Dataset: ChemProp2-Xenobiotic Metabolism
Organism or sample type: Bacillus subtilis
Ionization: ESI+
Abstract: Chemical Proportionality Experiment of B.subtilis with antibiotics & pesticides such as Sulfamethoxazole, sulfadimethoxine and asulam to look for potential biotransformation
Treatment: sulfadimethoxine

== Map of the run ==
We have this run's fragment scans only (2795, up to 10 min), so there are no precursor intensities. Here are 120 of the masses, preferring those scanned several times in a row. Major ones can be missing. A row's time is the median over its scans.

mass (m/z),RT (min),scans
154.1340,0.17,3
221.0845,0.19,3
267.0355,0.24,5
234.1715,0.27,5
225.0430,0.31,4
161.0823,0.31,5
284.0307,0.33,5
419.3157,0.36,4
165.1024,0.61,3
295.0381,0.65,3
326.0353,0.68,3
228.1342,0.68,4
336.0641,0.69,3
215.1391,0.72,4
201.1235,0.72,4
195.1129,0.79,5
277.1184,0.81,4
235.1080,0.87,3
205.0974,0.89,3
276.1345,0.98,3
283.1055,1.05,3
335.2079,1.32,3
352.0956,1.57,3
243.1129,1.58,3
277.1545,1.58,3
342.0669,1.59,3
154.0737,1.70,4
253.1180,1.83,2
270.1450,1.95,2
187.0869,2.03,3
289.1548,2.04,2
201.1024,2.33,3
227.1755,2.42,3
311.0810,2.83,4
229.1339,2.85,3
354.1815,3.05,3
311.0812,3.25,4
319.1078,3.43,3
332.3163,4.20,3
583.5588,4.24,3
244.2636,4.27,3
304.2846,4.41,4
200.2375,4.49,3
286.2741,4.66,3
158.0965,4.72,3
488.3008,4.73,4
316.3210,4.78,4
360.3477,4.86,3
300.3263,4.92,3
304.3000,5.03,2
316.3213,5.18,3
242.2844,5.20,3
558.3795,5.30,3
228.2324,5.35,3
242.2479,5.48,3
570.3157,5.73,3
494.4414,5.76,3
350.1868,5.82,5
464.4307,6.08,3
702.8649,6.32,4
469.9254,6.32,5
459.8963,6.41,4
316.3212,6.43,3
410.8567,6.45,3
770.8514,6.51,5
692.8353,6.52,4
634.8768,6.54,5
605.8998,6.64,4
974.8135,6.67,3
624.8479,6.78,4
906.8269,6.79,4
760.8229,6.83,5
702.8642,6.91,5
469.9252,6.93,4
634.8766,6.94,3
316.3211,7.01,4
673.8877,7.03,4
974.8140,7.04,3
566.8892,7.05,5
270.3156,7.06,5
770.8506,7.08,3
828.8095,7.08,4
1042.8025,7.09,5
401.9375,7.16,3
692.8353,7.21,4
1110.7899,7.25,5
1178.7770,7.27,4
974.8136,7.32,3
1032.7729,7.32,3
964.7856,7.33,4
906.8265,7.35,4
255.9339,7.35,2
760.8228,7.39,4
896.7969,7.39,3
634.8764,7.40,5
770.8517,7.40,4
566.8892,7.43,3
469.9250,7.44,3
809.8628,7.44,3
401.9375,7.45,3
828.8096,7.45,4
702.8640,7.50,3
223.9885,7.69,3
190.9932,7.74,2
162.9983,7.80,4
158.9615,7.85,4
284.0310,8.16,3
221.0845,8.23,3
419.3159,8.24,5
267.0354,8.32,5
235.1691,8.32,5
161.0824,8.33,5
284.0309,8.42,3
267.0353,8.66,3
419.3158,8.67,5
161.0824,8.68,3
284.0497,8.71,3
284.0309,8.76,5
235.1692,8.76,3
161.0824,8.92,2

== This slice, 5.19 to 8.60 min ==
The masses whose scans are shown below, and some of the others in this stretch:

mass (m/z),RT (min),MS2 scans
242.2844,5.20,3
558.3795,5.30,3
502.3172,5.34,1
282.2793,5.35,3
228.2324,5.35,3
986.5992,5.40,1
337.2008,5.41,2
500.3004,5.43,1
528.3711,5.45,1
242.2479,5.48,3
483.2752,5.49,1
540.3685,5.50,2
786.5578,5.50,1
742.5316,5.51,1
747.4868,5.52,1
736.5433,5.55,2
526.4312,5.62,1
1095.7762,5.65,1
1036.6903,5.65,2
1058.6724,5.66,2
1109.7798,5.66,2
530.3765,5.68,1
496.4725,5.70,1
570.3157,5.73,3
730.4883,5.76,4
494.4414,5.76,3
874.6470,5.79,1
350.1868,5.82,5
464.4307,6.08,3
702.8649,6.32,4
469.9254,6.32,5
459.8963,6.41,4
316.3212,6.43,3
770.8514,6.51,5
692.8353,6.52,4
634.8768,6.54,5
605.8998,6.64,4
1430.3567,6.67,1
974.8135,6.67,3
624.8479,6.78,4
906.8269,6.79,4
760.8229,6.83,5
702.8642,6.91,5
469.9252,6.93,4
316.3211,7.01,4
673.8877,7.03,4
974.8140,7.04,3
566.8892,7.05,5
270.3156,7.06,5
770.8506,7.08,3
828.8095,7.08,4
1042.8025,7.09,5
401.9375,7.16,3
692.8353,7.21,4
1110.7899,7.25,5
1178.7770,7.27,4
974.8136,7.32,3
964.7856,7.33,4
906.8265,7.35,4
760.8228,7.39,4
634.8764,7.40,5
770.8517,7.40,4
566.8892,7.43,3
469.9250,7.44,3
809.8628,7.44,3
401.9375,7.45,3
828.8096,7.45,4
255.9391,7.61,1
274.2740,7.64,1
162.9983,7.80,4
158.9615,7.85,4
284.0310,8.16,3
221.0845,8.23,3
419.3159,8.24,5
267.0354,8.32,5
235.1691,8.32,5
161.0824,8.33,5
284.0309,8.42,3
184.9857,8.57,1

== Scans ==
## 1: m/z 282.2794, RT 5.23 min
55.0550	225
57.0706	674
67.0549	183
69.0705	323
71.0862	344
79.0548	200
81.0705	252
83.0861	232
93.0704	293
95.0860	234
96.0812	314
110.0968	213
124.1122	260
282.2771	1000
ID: Low-mass fragments fit 124.1122 C8H14N+, 110.0968 C7H12N+, 96.0812 C6H10N+, 95.0860 C7H11+, 83.0861 C6H11+, 81.0705 C6H9+, 79.0548 C6H7+. No formula scored well. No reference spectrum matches.

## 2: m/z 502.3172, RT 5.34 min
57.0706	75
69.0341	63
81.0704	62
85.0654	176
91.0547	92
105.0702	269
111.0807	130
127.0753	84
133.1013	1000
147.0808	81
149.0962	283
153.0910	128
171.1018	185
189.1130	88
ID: [M+NH4]+ of C29H40O6, probably CCCc1ccc(C2OC(C(O)CO)C3OC(c4ccc(CCC)cc4)OC(CCC)C3O2)cc1. (p = 0.80). Class: Benzene and substituted derivatives.
Fragment ions:
189.1130 C9H17O4+
171.1018 C9H15O3+
153.0910 C9H13O2+
149.0962 C10H13O+
147.0808 C10H11O+
133.1013 C10H13+
127.0753 C7H11O2+
111.0807 C7H11O+
105.0702 C8H9+
91.0547 C7H7+ benzyl/tropylium
85.0654 C5H9O+
81.0704 C6H9+
69.0341 C4H5O+
57.0706 C4H9+
Candidates for C29H40O6 [M+NH4]+, with the chance of each:
CCCc1ccc(C2OC(C(O)CO)C3OC(c4ccc(CCC)cc4)OC(CCC)C3O2)cc1, p=0.80
not listed, p=0.20

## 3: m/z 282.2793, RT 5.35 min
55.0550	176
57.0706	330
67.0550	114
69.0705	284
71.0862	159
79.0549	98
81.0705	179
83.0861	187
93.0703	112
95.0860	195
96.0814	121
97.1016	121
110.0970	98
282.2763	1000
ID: Low-mass fragments fit 110.0970 C7H12N+, 97.1016 C7H13+, 96.0814 C6H10N+, 95.0860 C7H11+, 83.0861 C6H11+, 81.0705 C6H9+. No formula scored well. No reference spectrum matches.

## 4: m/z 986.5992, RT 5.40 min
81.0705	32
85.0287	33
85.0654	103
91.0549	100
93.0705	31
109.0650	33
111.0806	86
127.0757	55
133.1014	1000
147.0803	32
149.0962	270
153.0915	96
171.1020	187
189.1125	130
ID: Appears at about the same time as scan 2, and the two masses fit one molecule, C29H40O6, as [M+NH4]+ there and [2M+NH4]+ here. [2M+NH4]+ of C29H40O6, probably CCCc1ccc(C2OC(C(O)CO)C3OC(c4ccc(CCC)cc4)OC(CCC)C3O2)cc1. (p = 0.75). Class: Benzene and substituted derivatives. This ion alone may not settle the call.
Fragment ions:
189.1125 C9H17O4+
171.1020 C9H15O3+
153.0915 C9H13O2+
149.0962 C10H13O+
133.1014 C10H13+
127.0757 C7H11O2+
111.0806 C7H11O+
91.0549 C7H7+ benzyl/tropylium
85.0654 C5H9O+

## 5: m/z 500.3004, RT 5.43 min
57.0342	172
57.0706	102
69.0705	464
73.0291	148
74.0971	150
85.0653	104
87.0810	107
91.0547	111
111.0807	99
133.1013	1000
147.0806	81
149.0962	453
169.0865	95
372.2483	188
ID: Low-mass fragments fit 169.0865 C9H13O3+, 149.0962 C10H13O+, 133.1013 C10H13+, 111.0807 C7H11O+, 91.0547 C7H7+, 87.0810 C5H11O+, 85.0653 C5H9O+. No formula scored well. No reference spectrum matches.

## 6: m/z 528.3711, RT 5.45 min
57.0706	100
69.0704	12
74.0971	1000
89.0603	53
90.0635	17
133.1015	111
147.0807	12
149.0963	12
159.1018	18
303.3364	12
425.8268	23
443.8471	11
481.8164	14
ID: Low-mass fragments fit 133.1015 C10H13+, 89.0603 C4H9O2+. No formula scored well. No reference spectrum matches.

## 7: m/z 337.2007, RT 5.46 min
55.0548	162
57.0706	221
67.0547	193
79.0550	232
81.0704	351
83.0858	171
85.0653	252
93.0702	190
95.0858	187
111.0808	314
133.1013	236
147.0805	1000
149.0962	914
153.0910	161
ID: C19H29O5+; most likely C19H28O5 as [M+H]+. No structure assigned. (p = 0.90).
Fragment ions:
153.0910 C9H13O2+
149.0962 C10H13O+
147.0805 C10H11O+
133.1013 C10H13+
111.0808 C7H11O+
95.0858 C7H11+
93.0702 C7H9+
85.0653 C5H9O+
83.0858 C6H11+
81.0704 C6H9+
79.0550 C6H7+
67.0547 C5H7+
57.0706 C4H9+
55.0548 C4H7+

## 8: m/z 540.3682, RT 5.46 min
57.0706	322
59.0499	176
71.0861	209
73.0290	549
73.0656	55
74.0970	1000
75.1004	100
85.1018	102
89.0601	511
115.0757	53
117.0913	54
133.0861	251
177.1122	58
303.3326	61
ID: Best ion formula, uncertain: C33H50NO5+. The call may need more than this one scan. (p = 0.62).
Fragment ions:
117.0913 C6H13O2+
115.0757 C6H11O2+
85.1018 C6H13+
74.0970 C4H12N+
73.0656 C4H9O+
73.0290 C3H5O2+
71.0861 C5H11+
59.0499 C3H7O+
57.0706 C4H9+
Candidates for C33H49NO5 [M+H]+, with the chance of each:
Phe-DCA, CC(CCC(=O)NC(Cc1ccccc1)C(=O)O)C1CCC2C3CCC4CC(O)CCC4(C)C3CC(O)C12C, p=0.12
not listed, p=0.88

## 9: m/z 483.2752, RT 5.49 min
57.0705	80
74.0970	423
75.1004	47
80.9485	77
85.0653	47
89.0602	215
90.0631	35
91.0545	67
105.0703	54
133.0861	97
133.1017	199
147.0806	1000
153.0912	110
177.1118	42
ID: The ion is C29H39O6+. A better scan would help confirm this. (p = 0.91).
Fragment ions:
153.0912 C9H13O2+
147.0806 C10H11O+
133.1017 C10H13+
105.0703 C8H9+
91.0545 C7H7+
85.0653 C5H9O+
57.0705 C4H9+

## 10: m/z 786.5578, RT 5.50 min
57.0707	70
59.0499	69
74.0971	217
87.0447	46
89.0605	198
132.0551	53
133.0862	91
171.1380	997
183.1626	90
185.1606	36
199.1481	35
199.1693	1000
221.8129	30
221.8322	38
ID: Low-mass fragments fit 171.1380 C10H19O2+, 133.0862 C6H13O3+. No formula scored well. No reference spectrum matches.

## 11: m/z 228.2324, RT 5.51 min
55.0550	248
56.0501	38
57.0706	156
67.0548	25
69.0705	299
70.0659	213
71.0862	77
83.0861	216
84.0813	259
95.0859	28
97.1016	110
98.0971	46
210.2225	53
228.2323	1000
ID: C14H30NO+; most likely C14H29NO as [M+H]+. No structure assigned. (p = 0.87).
Fragment ions:
228.2323 precursor
210.2225 C14H28N+ (H2O lost)
98.0971 C6H12N+
97.1016 C7H13+
95.0859 C7H11+
84.0813 C5H10N+
83.0861 C6H11+
71.0862 C5H11+
70.0659 C4H8N+
69.0705 C5H9+
67.0548 C5H7+
57.0706 C4H9+
56.0501 C3H6N+
55.0550 C4H7+

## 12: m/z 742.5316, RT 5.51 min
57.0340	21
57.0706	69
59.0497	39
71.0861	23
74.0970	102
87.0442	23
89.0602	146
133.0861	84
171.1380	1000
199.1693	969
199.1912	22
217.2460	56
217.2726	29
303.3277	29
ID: Tentative formulas, best first: C37H76NO13+ 0.53. Assuming C37H76NO13+: assigned product ions: 199.1693 C12H23O2+, 171.1380 C10H19O2+, 133.0861 C6H13O3+, 89.0602 C4H9O2+, 57.0706 C4H9+. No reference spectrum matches.

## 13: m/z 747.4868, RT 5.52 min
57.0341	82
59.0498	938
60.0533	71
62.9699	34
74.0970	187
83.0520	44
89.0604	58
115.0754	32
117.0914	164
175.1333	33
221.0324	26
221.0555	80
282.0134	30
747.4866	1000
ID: Low-mass fragments fit 117.0914 C6H13O2+, 89.0604 C4H9O2+, 74.0970 C4H12N+. No formula scored well. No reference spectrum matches.

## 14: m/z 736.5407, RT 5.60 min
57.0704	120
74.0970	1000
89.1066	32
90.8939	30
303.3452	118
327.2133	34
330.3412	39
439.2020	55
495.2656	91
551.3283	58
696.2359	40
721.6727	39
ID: Low-mass fragments fit 74.0970 C4H12N+, 57.0704 C4H9+. No formula scored well. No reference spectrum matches.

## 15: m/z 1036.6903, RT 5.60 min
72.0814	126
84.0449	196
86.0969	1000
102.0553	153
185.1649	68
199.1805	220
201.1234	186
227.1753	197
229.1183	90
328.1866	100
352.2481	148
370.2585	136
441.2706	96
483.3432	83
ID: C53H94N7O13+; most likely C53H93N7O13 as [M+H]+. No structure assigned. (p = 1.00). Class: Peptidomimetics.
Fragment ions:
483.3432 C26H47N2O6+
352.2481 C20H34NO4+
328.1866 C15H26N3O5+
229.1183 C10H17N2O4+
227.1753 C12H23N2O2+
201.1234 C9H17N2O3+
199.1805 C11H23N2O+
185.1649 C10H21N2O+
102.0553 C4H8NO2+
86.0969 C5H12N+
84.0449 C4H6NO+
72.0814 C4H10N+

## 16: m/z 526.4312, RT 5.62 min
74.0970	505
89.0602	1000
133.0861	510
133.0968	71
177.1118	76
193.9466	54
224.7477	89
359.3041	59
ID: Best ion formula, uncertain: C27H60NO8+. (p = 0.62) Class: Organooxygen compounds.

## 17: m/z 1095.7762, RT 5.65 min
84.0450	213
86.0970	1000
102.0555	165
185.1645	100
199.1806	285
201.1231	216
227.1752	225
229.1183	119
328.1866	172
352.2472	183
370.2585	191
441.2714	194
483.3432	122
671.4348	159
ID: Low-mass fragments fit 102.0555 C4H8NO2+, 86.0970 C5H12N+, 84.0450 C4H6NO+. No formula scored well. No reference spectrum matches.

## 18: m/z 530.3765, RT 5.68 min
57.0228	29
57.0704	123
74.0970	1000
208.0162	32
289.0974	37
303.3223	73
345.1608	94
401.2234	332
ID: Low-mass fragments fit 74.0970 C4H12N+, 57.0704 C4H9+. No formula scored well. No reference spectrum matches.

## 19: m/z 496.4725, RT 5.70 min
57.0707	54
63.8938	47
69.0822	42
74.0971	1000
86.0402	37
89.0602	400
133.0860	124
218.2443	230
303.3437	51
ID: Best ion formula, uncertain: C31H62NO3+. (p = 0.67).
Fragment ions:
74.0971 C4H12N+
57.0707 C4H9+

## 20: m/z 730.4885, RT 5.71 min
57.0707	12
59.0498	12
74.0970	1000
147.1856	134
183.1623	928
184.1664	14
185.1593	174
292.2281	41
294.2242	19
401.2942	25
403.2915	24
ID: Low-mass fragments fit 74.0970 C4H12N+. Tentative formulas, best first: C42H68NO9+ 0.32. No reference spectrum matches.

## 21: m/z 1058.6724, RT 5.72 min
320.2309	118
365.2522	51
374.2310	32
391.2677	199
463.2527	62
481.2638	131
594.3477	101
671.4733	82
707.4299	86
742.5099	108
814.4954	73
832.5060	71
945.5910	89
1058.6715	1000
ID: Comes out with scan 15, and the two masses fit one molecule, C53H93N7O13, as [M+H]+ there and [M+Na]+ here. So this ion is probably C53H93N7NaO13+.
Fragment ions:
1058.6715 precursor
320.2309 C16H31N3NaO2+

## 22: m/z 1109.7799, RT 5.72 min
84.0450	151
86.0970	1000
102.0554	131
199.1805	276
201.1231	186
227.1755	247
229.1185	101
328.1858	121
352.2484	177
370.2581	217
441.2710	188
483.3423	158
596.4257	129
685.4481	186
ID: C57H105N8O13+; most likely C57H101N7O13 as [M+NH4]+. No structure assigned. (p = 0.89). Class: Peptidomimetics.
Fragment ions:
370.2581 C18H34N4O4+•
352.2484 C20H34NO4+
328.1858 C13H24N6O4+•
229.1185 C10H17N2O4+
227.1755 C12H23N2O2+
201.1231 C9H17N2O3+
199.1805 C11H23N2O+
102.0554 C4H8NO2+
86.0970 C5H12N+
84.0450 C4H6NO+

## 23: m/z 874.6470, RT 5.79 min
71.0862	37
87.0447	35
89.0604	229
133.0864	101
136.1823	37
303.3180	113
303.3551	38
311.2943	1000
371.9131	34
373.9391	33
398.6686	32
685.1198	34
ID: C44H92NO15+; most likely C44H88O15 as [M+NH4]+. No structure assigned. (p = 0.86).
Fragment ions:
311.2943 C20H39O2+
133.0864 C6H13O3+
89.0604 C4H9O2+
Candidates for C44H88O15 [M+NH4]+, with the chance of each:
CCCCCCCCCCCCCCCCCC(=O)OCCOCCOCCOCCOCCOCCOCCOCCOCCOCCOCCOCCOCCO (in silico), p=0.22
not listed, p=0.78

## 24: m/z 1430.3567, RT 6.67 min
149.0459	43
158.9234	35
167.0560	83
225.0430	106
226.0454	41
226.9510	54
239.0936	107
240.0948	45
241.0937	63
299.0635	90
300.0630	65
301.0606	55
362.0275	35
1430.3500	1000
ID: Reads as siloxane background ion. (p = 0.95)

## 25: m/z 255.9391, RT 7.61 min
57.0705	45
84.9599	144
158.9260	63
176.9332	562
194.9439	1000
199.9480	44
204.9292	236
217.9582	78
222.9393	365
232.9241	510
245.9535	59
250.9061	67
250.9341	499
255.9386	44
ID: Reads as inorganic or metal-containing ion. (p = 0.80)

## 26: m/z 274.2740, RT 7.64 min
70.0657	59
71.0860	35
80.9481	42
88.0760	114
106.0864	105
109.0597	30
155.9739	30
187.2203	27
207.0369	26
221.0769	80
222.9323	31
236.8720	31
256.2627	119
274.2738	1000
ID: The ion is C16H36NO2+.

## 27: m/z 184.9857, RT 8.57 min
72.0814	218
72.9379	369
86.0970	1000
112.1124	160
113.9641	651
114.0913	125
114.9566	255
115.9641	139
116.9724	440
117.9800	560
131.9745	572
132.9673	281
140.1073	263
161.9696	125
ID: Reads as inorganic or metal-containing ion. (p = 0.80)

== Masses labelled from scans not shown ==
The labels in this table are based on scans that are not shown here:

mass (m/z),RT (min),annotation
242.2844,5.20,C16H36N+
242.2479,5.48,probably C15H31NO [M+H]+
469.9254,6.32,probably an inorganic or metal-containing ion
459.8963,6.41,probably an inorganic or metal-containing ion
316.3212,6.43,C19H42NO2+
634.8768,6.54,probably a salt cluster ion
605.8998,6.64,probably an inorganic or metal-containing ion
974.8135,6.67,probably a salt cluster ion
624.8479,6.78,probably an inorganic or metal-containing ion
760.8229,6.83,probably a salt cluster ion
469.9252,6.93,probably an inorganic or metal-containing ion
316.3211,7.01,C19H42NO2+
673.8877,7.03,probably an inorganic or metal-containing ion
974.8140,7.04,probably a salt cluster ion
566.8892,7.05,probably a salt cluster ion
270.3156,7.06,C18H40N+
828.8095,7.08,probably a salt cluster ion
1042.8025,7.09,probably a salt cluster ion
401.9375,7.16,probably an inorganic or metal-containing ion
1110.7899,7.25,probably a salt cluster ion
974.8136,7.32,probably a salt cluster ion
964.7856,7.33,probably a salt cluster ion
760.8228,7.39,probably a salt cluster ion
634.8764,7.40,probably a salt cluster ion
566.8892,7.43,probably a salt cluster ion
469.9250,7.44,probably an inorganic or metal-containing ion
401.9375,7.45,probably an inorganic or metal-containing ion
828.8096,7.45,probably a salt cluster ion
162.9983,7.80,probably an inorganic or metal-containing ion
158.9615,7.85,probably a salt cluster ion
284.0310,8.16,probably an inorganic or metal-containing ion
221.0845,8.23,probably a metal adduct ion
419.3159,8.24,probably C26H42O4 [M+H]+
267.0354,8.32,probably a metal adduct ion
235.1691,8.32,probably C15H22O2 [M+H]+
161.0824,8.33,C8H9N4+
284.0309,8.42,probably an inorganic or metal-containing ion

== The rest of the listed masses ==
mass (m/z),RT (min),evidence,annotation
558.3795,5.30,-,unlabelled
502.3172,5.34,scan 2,"likely CCCc1ccc(C2OC(C(O)CO)C3OC(c4ccc(CCC)cc4)OC(CCC)C3O2)cc1, C29H40O6 [M+NH4]+"
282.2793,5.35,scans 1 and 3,unlabelled
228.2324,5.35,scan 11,probably C14H29NO [M+H]+
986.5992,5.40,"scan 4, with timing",probably [2M+NH4]+ of the molecule that gives 502.3172 (C29H40O6)
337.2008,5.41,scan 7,probably C19H28O5 [M+H]+
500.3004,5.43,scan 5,unlabelled
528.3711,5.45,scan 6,unlabelled
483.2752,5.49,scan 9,probably C29H39O6+
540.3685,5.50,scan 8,tentatively C33H50NO5+
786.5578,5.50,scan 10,unlabelled
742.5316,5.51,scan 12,unlabelled
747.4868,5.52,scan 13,unlabelled
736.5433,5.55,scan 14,unlabelled
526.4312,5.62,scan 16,"tentatively C27H60NO8+, in a PEG-type series, so probably a contaminant"
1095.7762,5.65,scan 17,unlabelled
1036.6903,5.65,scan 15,probably C53H93N7O13 [M+H]+
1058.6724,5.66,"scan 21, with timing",probably [M+Na]+ of the molecule that gives 1036.6903 (C53H93N7O13)
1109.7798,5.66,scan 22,probably C57H101N7O13 [M+NH4]+
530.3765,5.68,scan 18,unlabelled
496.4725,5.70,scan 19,tentatively C31H62NO3+
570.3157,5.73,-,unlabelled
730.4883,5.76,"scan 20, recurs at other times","unlabelled (perhaps background, or a peak's tail)"
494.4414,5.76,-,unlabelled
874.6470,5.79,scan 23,probably C44H88O15 [M+NH4]+
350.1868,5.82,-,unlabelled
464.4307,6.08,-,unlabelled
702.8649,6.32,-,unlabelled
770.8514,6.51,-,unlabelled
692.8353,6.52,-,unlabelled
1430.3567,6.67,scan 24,probably a siloxane background ion
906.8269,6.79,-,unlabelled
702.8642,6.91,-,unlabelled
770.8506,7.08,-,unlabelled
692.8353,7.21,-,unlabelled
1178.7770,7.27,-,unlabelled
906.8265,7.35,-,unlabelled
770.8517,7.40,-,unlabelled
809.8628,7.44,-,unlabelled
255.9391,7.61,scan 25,probably an inorganic or metal-containing ion
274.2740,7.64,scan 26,probably C16H36NO2+
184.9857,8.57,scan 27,probably an inorganic or metal-containing ion

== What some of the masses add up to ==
- At 5.34 min, 2 masses probably come from one molecule, likely CCCc1ccc(C2OC(C(O)CO)C3OC(c4ccc(CCC)cc4)OC(CCC)C3O2)cc1 (C29H40O6): 502.3172 [M+NH4]+ and 986.5992 [2M+NH4]+.
- At 5.65 min, 2 masses probably come from one molecule, C53H93N7O13: 1036.6903 [M+H]+ and 1058.6724 [M+Na]+.